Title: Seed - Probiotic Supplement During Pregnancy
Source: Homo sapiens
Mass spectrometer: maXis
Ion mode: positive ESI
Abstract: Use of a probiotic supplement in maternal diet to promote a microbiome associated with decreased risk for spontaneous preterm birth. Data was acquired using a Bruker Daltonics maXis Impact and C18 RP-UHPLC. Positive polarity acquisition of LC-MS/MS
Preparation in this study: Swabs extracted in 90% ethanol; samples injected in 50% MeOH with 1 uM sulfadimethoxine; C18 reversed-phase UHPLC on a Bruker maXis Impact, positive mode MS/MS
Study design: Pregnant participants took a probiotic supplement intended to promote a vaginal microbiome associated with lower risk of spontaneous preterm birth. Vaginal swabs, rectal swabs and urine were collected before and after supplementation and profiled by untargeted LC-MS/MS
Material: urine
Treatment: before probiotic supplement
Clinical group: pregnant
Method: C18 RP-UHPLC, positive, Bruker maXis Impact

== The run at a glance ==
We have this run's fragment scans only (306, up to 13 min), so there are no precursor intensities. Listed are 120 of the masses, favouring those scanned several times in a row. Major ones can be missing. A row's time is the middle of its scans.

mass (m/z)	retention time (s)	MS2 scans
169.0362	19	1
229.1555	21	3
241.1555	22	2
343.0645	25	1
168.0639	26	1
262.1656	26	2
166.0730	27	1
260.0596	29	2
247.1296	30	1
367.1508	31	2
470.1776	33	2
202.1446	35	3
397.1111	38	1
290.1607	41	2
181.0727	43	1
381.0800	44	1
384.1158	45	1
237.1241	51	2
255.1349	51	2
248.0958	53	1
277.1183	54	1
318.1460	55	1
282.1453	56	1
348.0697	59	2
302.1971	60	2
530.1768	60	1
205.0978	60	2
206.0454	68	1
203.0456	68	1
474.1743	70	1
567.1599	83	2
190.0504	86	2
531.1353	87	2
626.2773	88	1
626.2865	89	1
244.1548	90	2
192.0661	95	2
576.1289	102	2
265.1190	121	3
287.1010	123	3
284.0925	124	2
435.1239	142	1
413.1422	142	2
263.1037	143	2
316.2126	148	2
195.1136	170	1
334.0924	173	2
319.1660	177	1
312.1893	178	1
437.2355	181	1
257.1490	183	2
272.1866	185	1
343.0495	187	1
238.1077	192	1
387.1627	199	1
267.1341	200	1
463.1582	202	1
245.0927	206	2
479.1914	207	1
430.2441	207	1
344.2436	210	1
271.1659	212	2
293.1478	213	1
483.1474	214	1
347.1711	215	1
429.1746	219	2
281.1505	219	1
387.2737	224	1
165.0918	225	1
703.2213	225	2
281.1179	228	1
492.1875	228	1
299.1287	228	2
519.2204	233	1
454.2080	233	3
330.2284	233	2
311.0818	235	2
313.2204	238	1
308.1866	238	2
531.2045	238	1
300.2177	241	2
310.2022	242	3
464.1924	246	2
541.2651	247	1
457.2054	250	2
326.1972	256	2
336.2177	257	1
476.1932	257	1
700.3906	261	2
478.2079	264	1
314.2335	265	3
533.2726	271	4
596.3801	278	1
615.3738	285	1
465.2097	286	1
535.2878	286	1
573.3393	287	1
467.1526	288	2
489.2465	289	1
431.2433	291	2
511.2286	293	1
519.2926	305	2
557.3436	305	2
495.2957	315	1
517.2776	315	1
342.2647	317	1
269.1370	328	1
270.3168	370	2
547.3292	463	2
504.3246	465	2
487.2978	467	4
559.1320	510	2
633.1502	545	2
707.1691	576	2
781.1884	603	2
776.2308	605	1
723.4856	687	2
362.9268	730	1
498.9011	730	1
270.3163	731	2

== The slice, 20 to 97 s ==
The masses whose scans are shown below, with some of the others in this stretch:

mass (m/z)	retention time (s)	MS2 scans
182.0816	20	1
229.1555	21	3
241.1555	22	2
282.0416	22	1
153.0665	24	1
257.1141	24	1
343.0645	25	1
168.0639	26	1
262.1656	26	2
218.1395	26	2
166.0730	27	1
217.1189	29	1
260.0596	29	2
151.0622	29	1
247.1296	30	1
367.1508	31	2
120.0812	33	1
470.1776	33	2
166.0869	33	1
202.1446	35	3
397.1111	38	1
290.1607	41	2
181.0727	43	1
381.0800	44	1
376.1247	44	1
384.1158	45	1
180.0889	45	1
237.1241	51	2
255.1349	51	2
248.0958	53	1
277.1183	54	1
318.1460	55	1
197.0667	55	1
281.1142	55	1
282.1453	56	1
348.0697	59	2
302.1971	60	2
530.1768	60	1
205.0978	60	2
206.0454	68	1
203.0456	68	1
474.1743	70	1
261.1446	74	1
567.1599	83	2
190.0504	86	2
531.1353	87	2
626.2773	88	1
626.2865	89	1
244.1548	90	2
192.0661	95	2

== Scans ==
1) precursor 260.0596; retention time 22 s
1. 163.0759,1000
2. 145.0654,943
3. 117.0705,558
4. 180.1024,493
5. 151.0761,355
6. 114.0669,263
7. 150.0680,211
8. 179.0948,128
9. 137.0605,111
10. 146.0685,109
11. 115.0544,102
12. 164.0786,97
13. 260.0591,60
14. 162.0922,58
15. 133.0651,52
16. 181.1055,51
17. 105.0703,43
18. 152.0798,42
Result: Likely formula C10H13NO5S ([M+H]+, ion C10H14NO5S+). Estimated probability 0.94.
Chance of each structure for C10H13NO5S [M+H]+: CC1NCCc2cc(O)c(OS(=O)(=O)O)cc21 (in silico), p=4%; O=S(=O)(O)CC1NCCc2cc(O)c(O)cc21, p=4%; CC1NCCc2cc(OS(=O)(=O)O)c(O)cc21 (in silico), p=4%; none of these, p=88%
Peak assignments: 260.0591: precursor; 180.1024: C10H14NO2+ loss of SO3; 179.0948: C10H13NO2+•; 163.0759: C10H11O2+ loss of H3NO3S; 162.0922: C10H12NO+ loss of H2O4S; 151.0761: C9H11O2+; 150.0680: C9H10O2+•; 137.0605: C8H9O2+; 133.0651: C9H9O+; 117.0705: C9H9+; 115.0544: C9H7+; 105.0703: C8H9+

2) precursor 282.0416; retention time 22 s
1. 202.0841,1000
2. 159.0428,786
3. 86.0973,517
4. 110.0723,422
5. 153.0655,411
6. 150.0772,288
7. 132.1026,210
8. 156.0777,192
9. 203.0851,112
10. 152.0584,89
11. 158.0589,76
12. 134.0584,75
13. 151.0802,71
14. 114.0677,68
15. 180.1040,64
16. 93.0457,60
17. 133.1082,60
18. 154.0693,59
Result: Likely formula C10H13NO5S ([M+Na]+, ion C10H13NNaO5S+). Another ion of the same compound would help confirm this. Estimated probability 0.87.
Peak assignments: 202.0841: C10H13NNaO2+ loss of SO3; 159.0428: C8H8NaO2+; 158.0589: C8H9NNaO+; 134.0584: C6H9NNaO+

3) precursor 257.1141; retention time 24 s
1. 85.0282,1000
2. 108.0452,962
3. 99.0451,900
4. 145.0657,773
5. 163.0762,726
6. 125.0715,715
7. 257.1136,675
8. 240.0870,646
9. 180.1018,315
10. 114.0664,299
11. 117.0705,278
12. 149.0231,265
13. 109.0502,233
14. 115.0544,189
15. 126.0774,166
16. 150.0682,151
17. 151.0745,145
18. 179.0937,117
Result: Likely formula C11H16N2O5 ([M+H]+, ion C11H17N2O5+). Estimated probability 0.84.
Chance of each structure for C11H16N2O5 [M+H]+: 1-(beta-Ribofuranosyl)-1,4-dihydronicotinamide, NC(=O)C1=CN(C2OC(CO)C(O)C2O)C=CC1, p=49%; none of these, p=51%
Peak assignments: 257.1136: precursor; 240.0870: C11H14NO5+ loss of NH3; 180.1018: C10H14NO2+ loss of CH3NO3; 163.0762: C10H11O2+ loss of CH6N2O3; 150.0682: C9H10O2+•; 149.0231: C8H5O3+; 145.0657: C10H9O+; 125.0715: C6H9N2O+; 117.0705: C9H9+; 115.0544: C9H7+; 108.0452: C6H6NO+; 99.0451: C5H7O2+; 85.0282: C4H5O2+

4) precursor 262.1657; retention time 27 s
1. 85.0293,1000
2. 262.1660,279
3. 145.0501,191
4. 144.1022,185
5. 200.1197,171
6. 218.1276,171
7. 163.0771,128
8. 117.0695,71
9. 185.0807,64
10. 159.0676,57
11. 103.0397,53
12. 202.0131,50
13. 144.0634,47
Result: Lipid: CAR 5:0;O (C12H23NO5, [M+H]+). Only the carbons, unsaturation and extra oxygens of the chain are known.
Peak assignments: 262.1660: precursor; 185.0807: C9H13O4+; 145.0501: C6H9O4+; 144.1022: C7H14NO2+; 117.0695: C9H9+; 103.0397: C4H7O3+; 85.0293: C4H5O2+

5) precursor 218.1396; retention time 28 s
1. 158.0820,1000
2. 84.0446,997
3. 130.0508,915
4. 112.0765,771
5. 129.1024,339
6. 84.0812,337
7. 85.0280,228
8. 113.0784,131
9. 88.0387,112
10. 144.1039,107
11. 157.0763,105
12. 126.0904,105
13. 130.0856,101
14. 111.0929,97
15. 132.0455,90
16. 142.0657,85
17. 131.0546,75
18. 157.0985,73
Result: Composition C10H20NO4+; not identified further. Estimated probability 1.00.
Peak assignments: 158.0820: C7H12NO3+ loss of C3H8O; 130.0508: C5H8NO3+ loss of C5H12O; 112.0765: C6H10NO+; 88.0387: C3H6NO2+; 85.0280: C4H5O2+; 84.0812: C5H10N+; 84.0446: C4H6NO+

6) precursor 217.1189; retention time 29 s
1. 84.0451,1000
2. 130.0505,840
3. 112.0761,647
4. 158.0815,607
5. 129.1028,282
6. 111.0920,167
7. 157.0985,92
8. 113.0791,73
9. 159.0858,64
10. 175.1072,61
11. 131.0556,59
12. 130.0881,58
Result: Likely formula C9H16N2O4 ([M+H]+, ion C9H17N2O4+). Estimated probability 0.99.
Chance of each structure for C9H16N2O4 [M+H]+: N-acetyltheanine, CCNC(=O)CCC(NC(C)=O)C(=O)O, p=21%; none of these, p=79%
Peak assignments: 158.0815: C7H12NO3+ loss of C2H5NO; 157.0985: C7H13N2O2+ loss of C2H4O2; 130.0505: C5H8NO3+ loss of C4H9NO; 129.1028: C6H13N2O+ loss of C3H4O3; 112.0761: C6H10NO+; 111.0920: C6H11N2+; 84.0451: C4H6NO+

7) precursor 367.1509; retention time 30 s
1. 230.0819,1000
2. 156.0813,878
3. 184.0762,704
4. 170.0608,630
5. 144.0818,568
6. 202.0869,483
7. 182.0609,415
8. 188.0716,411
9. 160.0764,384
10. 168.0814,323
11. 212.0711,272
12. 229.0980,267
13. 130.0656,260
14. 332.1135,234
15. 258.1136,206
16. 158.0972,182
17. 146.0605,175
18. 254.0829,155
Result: [M+H]+ of C17H22N2O7. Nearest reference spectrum 1-beta-D-Glucopyranosyl-L-tryptophan, NC(Cc1cn(C2OC(CO)C(O)C(O)C2O)c2ccccc12)C(=O)O; the fit is partial, so an isomer is as likely.
Peak assignments: 332.1135: C17H18NO6+ loss of H2O + NH3; 258.1136: C15H16NO3+; 230.0819: C13H12NO3+; 229.0980: C13H13N2O2+; 202.0869: C12H12NO2+; 188.0716: C11H10NO2+; 184.0762: C12H10NO+; 182.0609: C12H8NO+; 170.0608: C11H8NO+; 168.0814: C12H10N+; 160.0764: C10H10NO+; 158.0972: C11H12N+; 156.0813: C11H10N+; 146.0605: C9H8NO+; 144.0818: C10H10N+; 130.0656: C9H8N+

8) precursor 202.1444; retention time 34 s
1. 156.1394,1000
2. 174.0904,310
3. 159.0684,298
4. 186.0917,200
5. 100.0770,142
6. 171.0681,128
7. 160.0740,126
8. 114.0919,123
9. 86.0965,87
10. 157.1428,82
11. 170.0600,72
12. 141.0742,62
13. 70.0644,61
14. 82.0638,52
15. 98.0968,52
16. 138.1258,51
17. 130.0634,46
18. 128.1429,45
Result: Likely formula C10H19NO3 ([M+H]+, ion C10H20NO3+). Estimated probability 0.97.
Chance of each structure for C10H19NO3 [M+H]+: CC(=O)C(C)NC(CC(C)C)C(=O)O (in silico), p=17%; 4-methyl-2-(2-oxobutylamino)pentanoic acid, CCC(=O)CNC(CC(C)C)C(=O)O, p=10%; none of these, p=73%
Peak assignments: 156.1394: C9H18NO+ loss of CH2O2; 114.0919: C6H12NO+ loss of C4H8O2; 100.0770: C5H10NO+; 98.0968: C6H12N+; 86.0965: C5H12N+; 70.0644: C4H8N+

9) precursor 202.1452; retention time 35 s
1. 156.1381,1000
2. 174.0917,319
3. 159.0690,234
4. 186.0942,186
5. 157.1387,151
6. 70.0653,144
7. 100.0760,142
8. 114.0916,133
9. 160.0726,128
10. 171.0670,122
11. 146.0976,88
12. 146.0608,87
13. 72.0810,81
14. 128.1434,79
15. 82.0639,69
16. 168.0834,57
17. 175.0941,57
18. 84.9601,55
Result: Likely formula C10H19NO3 ([M+H]+, ion C10H20NO3+). Estimated probability 0.97.
Chance of each structure for C10H19NO3 [M+H]+: CC(=O)C(C)NC(CC(C)C)C(=O)O (in silico), p=17%; 4-methyl-2-(2-oxobutylamino)pentanoic acid, CCC(=O)CNC(CC(C)C)C(=O)O, p=10%; none of these, p=73%
Peak assignments: 156.1381: C9H18NO+ loss of CH2O2; 128.1434: C8H18N+ loss of C2H2O3; 114.0916: C6H12NO+ loss of C4H8O2; 100.0760: C5H10NO+; 72.0810: C4H10N+; 70.0653: C4H8N+

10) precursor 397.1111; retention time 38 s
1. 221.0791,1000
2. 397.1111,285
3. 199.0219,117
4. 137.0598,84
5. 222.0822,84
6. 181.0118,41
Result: Likely formula C16H22O10 ([M+Na]+, ion C16H22NaO10+). Estimated probability 0.94.
Peak assignments: 397.1111: precursor; 221.0791: C10H14NaO4+; 199.0219: C6H8NaO6+; 181.0118: C6H6NaO5+; 137.0598: C8H9O2+

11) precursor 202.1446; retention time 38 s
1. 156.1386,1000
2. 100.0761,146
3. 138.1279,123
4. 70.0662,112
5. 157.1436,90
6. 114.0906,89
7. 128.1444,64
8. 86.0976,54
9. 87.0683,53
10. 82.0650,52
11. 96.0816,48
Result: Likely formula C10H19NO3 ([M+H]+, ion C10H20NO3+). Estimated probability 0.97.
Chance of each structure for C10H19NO3 [M+H]+: CC(=O)C(C)NC(CC(C)C)C(=O)O (in silico), p=8%; CCC(C)C(NC(C)C(C)=O)C(=O)O (in silico), p=7%; none of these, p=85%
Peak assignments: 156.1386: C9H18NO+ loss of CH2O2; 138.1279: C9H16N+ loss of CH2O2 + H2O; 128.1444: C8H18N+ loss of C2H2O3; 100.0761: C5H10NO+; 96.0816: C6H10N+; 86.0976: C5H12N+; 82.0650: C5H8N+; 70.0662: C4H8N+

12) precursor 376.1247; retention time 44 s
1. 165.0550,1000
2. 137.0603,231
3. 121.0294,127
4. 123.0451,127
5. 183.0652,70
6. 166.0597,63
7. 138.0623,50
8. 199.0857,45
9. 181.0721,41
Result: Likely formula C15H18O10 ([M+NH4]+, ion C15H22NO10+). Estimated probability 0.98. Class: Organooxygen compounds.
Chance of each structure for C15H18O10 [M+NH4]+: O=C(CCc1cc(O)cc(O)c1)OC1OC(C(=O)O)C(O)C(O)C1O (in silico), p=10%; none of these, p=90%
Peak assignments: 183.0652: C9H11O4+; 181.0721: C6H13O6+; 165.0550: C9H9O3+; 137.0603: C8H9O2+; 123.0451: C7H7O2+; 121.0294: C7H5O2+

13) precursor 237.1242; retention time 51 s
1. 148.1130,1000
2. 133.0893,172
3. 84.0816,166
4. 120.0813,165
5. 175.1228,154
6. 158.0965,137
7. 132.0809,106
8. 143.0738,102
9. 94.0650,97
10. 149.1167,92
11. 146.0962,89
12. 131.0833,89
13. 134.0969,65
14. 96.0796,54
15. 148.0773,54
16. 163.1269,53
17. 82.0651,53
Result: Composition C12H17N2O3+; not identified further. Estimated probability 0.99.
Peak assignments: 175.1228: C11H15N2+ loss of CH2O3; 158.0965: C11H12N+ loss of CH5NO3; 148.1130: C10H14N+ loss of C2H3NO3; 146.0962: C10H12N+ loss of C2H5NO3; 143.0738: C10H9N+•; 134.0969: C9H12N+; 133.0893: C9H11N+•; 132.0809: C9H10N+; 120.0813: C8H10N+; 94.0650: C6H8N+; 84.0816: C5H10N+; 82.0651: C5H8N+

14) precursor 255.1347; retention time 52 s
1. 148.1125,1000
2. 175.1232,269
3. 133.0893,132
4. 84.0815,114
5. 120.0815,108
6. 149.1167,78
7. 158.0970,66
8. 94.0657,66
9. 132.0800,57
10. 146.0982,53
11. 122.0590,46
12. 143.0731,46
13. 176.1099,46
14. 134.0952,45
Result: Likely formula C12H18N2O4 ([M+H]+, ion C12H19N2O4+). Estimated probability 0.90.
Peak assignments: 175.1232: C11H15N2+ loss of CH4O4; 158.0970: C11H12N+; 148.1125: C10H14N+; 133.0893: C9H11N+•; 120.0815: C8H10N+; 94.0657: C6H8N+; 84.0815: C5H10N+

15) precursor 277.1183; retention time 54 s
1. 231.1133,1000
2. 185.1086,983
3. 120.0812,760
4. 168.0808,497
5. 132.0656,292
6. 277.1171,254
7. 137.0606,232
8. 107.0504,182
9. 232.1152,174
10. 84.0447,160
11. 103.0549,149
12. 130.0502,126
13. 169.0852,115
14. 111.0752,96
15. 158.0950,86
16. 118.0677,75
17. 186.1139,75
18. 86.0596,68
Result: Likely formula C14H16N2O4 ([M+H]+, ion C14H17N2O4+). Estimated probability 0.94. Class: Carboxylic acids and derivatives.
Chance of each structure for C14H16N2O4 [M+H]+: N#CCCC(NC(Cc1ccccc1)C(=O)O)C(=O)O (in silico), p=16%; none of these, p=84%
Peak assignments: 277.1171: precursor; 231.1133: C13H15N2O2+ loss of CH2O2; 185.1086: C12H13N2+ loss of C2H4O4; 168.0808: C12H10N+; 137.0606: C8H9O2+; 132.0656: C5H10NO3+; 130.0502: C5H8NO3+; 120.0812: C8H10N+; 107.0504: C7H7O+; 103.0549: C8H7+; 86.0596: C4H8NO+; 84.0447: C4H6NO+

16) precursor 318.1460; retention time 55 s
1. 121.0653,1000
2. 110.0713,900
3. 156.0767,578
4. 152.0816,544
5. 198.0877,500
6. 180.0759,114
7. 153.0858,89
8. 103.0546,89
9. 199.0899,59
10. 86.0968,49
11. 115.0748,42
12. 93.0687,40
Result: Level 3: related to the [M+H]+ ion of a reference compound, O=C(CCNCc1ccccc1)NC(Cc1cnc[nH]1)C(=O)O, with +O -HN (+0.9840 Da). Ion C16H20N3O4+, neutral C16H19N3O4. The link is tentative.
Peak assignments: 198.0877: C8H12N3O3+; 156.0767: C6H10N3O2+; 152.0816: C7H10N3O+; 121.0653: C8H9O+; 110.0713: C5H8N3+

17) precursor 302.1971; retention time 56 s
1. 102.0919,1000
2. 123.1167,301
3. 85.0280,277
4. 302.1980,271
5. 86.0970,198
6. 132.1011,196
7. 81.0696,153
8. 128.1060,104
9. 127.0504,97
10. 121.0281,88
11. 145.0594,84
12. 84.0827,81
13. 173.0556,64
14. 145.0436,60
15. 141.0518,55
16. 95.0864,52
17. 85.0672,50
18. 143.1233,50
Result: Composition C15H28NO5+; not identified further. Estimated probability 0.94.
Chance of each structure for C15H27NO5 [M+H]+: CC1(C)CC(OC(=O)CCC(=O)O)CC(C)(C)N1CCO, p=15%; none of these, p=85%
Peak assignments: 302.1980: precursor; 123.1167: C9H15+; 121.0281: C7H5O2+; 102.0919: C5H12NO+; 95.0864: C7H11+; 86.0970: C5H12N+; 85.0280: C4H5O2+; 81.0696: C6H9+

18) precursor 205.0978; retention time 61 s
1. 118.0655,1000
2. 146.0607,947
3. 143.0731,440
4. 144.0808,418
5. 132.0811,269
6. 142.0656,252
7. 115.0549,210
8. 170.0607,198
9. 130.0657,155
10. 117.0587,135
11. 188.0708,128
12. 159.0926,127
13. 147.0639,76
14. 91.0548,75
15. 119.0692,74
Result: [M+H]+ of Tryptophan (C11H12N2O2); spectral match. NC(Cc1c[nH]c2ccccc12)C(=O)O.
Peak assignments: 188.0708: C11H10NO2+ loss of NH3; 170.0607: C11H8NO+ loss of H2O + NH3; 159.0926: C10H11N2+ tryptophan immonium; 146.0607: C9H8NO+ loss of C2H5NO; 144.0808: C10H10N+ loss of CH3NO2; 143.0731: C10H9N+•; 142.0656: C10H8N+ loss of CH5NO2; 132.0811: C9H10N+ (piece *Cc1c[nH]c2ccccc12); 130.0657: C9H8N+ indolylmethyl (quinolinium); 118.0655: C8H8N+ (piece *c1c[nH]c2ccccc12); 117.0587: C8H7N+•; 115.0549: C9H7+ loss of C2H6N2O2; 91.0548: C7H7+

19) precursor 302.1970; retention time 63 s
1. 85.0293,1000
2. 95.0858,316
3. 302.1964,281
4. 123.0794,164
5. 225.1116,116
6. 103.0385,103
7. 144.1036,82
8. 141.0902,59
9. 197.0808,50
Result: CAR 8:1;O, C15H27NO5, [M+H]+; acylcarnitine by its class-specific fragments. Only the carbons, unsaturation and extra oxygens of the chain are known.
Peak assignments: 302.1964: precursor; 103.0385: C4H7O3+; 95.0858: C7H11+; 85.0293: C4H5O2+

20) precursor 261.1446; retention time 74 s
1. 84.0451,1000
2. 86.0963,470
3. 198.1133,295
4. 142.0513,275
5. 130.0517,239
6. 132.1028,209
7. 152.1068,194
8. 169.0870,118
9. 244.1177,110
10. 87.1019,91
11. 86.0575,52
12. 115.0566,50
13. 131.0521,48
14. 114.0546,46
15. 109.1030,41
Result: [M+H]+ of C11H20N2O5: gamma-Glutamylleucine, CC(C)CC(NC(=O)CCC(N)C(=O)O)C(=O)O, or an isomer much like it. Estimated probability 0.91.
Chance of each structure for C11H20N2O5 [M+H]+: gamma-Glutamylleucine, CC(C)CC(NC(=O)CCC(N)C(=O)O)C(=O)O, p=47%; gamma-Glu-Ile, CCC(C)C(NC(=O)CCC(N)C(=O)O)C(=O)O, p=5%; CC(C)CC(NC(CCC(N)=O)C(=O)O)C(=O)O, p=4%; Glu-Leu, CC(C)CC(NC(=O)C(N)CCC(=O)O)C(=O)O, p=3%; none of these, p=41%
Peak assignments: 198.1133: C10H16NO3+ loss of CH5NO2; 169.0870: C9H13O3+ loss of C2H8N2O2; 152.1068: C9H14NO+; 142.0513: C6H8NO3+; 132.1028: C6H14NO2+; 114.0546: C5H8NO2+; 86.0963: C5H12N+; 84.0451: C4H6NO+

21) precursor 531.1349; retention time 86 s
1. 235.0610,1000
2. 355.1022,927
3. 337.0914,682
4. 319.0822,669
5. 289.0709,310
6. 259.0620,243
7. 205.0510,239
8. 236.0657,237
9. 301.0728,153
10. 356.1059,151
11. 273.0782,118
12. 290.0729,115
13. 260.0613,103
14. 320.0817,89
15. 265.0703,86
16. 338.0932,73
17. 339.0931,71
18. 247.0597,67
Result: Likely formula C22H26O15 ([M+H]+, ion C22H27O15+). Estimated probability 0.97.
Peak assignments: 355.1022: C16H19O9+; 319.0822: C16H15O7+; 301.0728: C16H13O6+; 289.0709: C15H13O6+; 259.0620: C14H11O5+; 235.0610: C12H11O5+; 205.0510: C11H9O4+

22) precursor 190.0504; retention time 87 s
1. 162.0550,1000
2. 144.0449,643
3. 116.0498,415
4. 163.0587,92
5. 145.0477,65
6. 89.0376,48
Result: [M+H]+, C10H7NO3, O=C(O)c1cc(=O)c2ccccc2[nH]1, Kynurenic acid [level 2] The spectrum does not separate it from 1-oxo-1,2-dihydroisoquinoline-3-carboxylic acid (O=C(O)c1cc2ccccc2c(=O)[nH]1).
Peak assignments: 162.0550: C9H8NO2+ loss of CO; 144.0449: C9H6NO+ loss of CH2O2; 116.0498: C8H6N+ loss of C2H2O3

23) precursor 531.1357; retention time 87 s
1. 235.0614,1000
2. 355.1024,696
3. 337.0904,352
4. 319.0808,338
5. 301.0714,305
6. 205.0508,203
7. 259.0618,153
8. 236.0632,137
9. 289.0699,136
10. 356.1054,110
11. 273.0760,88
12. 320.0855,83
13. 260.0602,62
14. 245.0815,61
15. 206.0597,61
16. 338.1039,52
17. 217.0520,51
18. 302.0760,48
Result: Likely formula C22H26O15 ([M+H]+, ion C22H27O15+). Estimated probability 0.97. Class: Organooxygen compounds.
Peak assignments: 355.1024: C16H19O9+; 301.0714: C16H13O6+; 273.0760: C15H13O5+; 259.0618: C14H11O5+; 245.0815: C14H13O4+; 235.0614: C12H11O5+; 205.0508: C11H9O4+

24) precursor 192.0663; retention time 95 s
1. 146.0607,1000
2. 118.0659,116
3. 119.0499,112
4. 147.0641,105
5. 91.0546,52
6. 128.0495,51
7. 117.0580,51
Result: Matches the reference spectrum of 5-hydroxyindole-3-acetic acid. Formula C10H9NO3, ion [M+H]+, structure O=C(O)Cc1c[nH]c2ccc(O)cc12.
Peak assignments: 146.0607: C9H8NO+ loss of CH2O2; 119.0499: C8H7O+ loss of C2H3NO2; 118.0659: C8H8N+ loss of C2H2O3; 91.0546: C7H7+

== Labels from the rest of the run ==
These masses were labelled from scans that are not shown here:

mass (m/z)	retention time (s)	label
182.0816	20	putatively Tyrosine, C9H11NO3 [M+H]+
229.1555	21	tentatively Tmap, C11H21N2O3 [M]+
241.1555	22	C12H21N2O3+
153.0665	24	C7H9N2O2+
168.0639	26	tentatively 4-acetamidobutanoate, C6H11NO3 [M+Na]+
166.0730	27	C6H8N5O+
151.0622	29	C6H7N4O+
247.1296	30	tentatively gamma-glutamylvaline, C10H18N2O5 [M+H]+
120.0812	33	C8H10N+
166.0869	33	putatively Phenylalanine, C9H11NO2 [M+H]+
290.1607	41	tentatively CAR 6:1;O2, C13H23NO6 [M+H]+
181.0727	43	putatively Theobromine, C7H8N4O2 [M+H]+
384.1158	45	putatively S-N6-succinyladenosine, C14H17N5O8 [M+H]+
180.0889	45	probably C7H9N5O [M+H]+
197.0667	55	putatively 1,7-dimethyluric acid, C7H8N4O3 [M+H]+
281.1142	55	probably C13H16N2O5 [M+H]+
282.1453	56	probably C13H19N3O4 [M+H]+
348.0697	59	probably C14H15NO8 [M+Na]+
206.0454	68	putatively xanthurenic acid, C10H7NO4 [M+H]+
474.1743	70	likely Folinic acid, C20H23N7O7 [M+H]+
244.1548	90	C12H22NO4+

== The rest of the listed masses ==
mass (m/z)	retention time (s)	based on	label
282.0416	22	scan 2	probably C10H13NO5S [M+Na]+
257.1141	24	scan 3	probably C11H16N2O5 [M+H]+
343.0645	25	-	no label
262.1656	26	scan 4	CAR 5:0;O, C12H23NO5 [M+H]+
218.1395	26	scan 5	C10H20NO4+
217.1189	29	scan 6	probably C9H16N2O4 [M+H]+
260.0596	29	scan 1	probably C10H13NO5S [M+H]+
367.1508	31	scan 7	tentatively 1-beta-D-Glucopyranosyl-L-tryptophan or an isomer, C17H22N2O7 [M+H]+
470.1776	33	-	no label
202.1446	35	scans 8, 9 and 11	probably C10H19NO3 [M+H]+
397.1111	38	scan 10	probably C16H22O10 [M+Na]+
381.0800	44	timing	probably [M+Na]+ of the molecule that gives 376.1247 (C15H18O10)
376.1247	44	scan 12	probably C15H18O10 [M+NH4]+
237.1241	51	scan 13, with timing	probably [M+H-H2O]+ of the molecule that gives 255.1349 (C12H18N2O4)
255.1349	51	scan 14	probably C12H18N2O4 [M+H]+
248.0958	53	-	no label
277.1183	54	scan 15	probably C14H16N2O4 [M+H]+
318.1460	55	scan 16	probably C16H19N3O4 [M+H]+
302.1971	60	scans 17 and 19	CAR 8:1;O, C15H27NO5 [M+H]+
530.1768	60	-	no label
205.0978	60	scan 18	putatively Tryptophan, C11H12N2O2 [M+H]+
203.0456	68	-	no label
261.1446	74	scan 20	gamma-Glutamylleucine or an isomer, C11H20N2O5 [M+H]+
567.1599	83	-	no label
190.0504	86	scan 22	putatively Kynurenic acid or an isomer, C10H7NO3 [M+H]+
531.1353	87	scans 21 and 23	probably C22H26O15 [M+H]+
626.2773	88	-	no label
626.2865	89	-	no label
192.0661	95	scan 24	putatively 5-hydroxyindole-3-acetic acid, C10H9NO3 [M+H]+

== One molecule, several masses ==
- At 44 s, 2 masses probably come from one molecule, C15H18O10: 376.1247 [M+NH4]+ and 381.0800 [M+Na]+.
- At 51 s, 2 masses probably come from one molecule, C12H18N2O4: 255.1349 [M+H]+ and 237.1241 [M+H-H2O]+.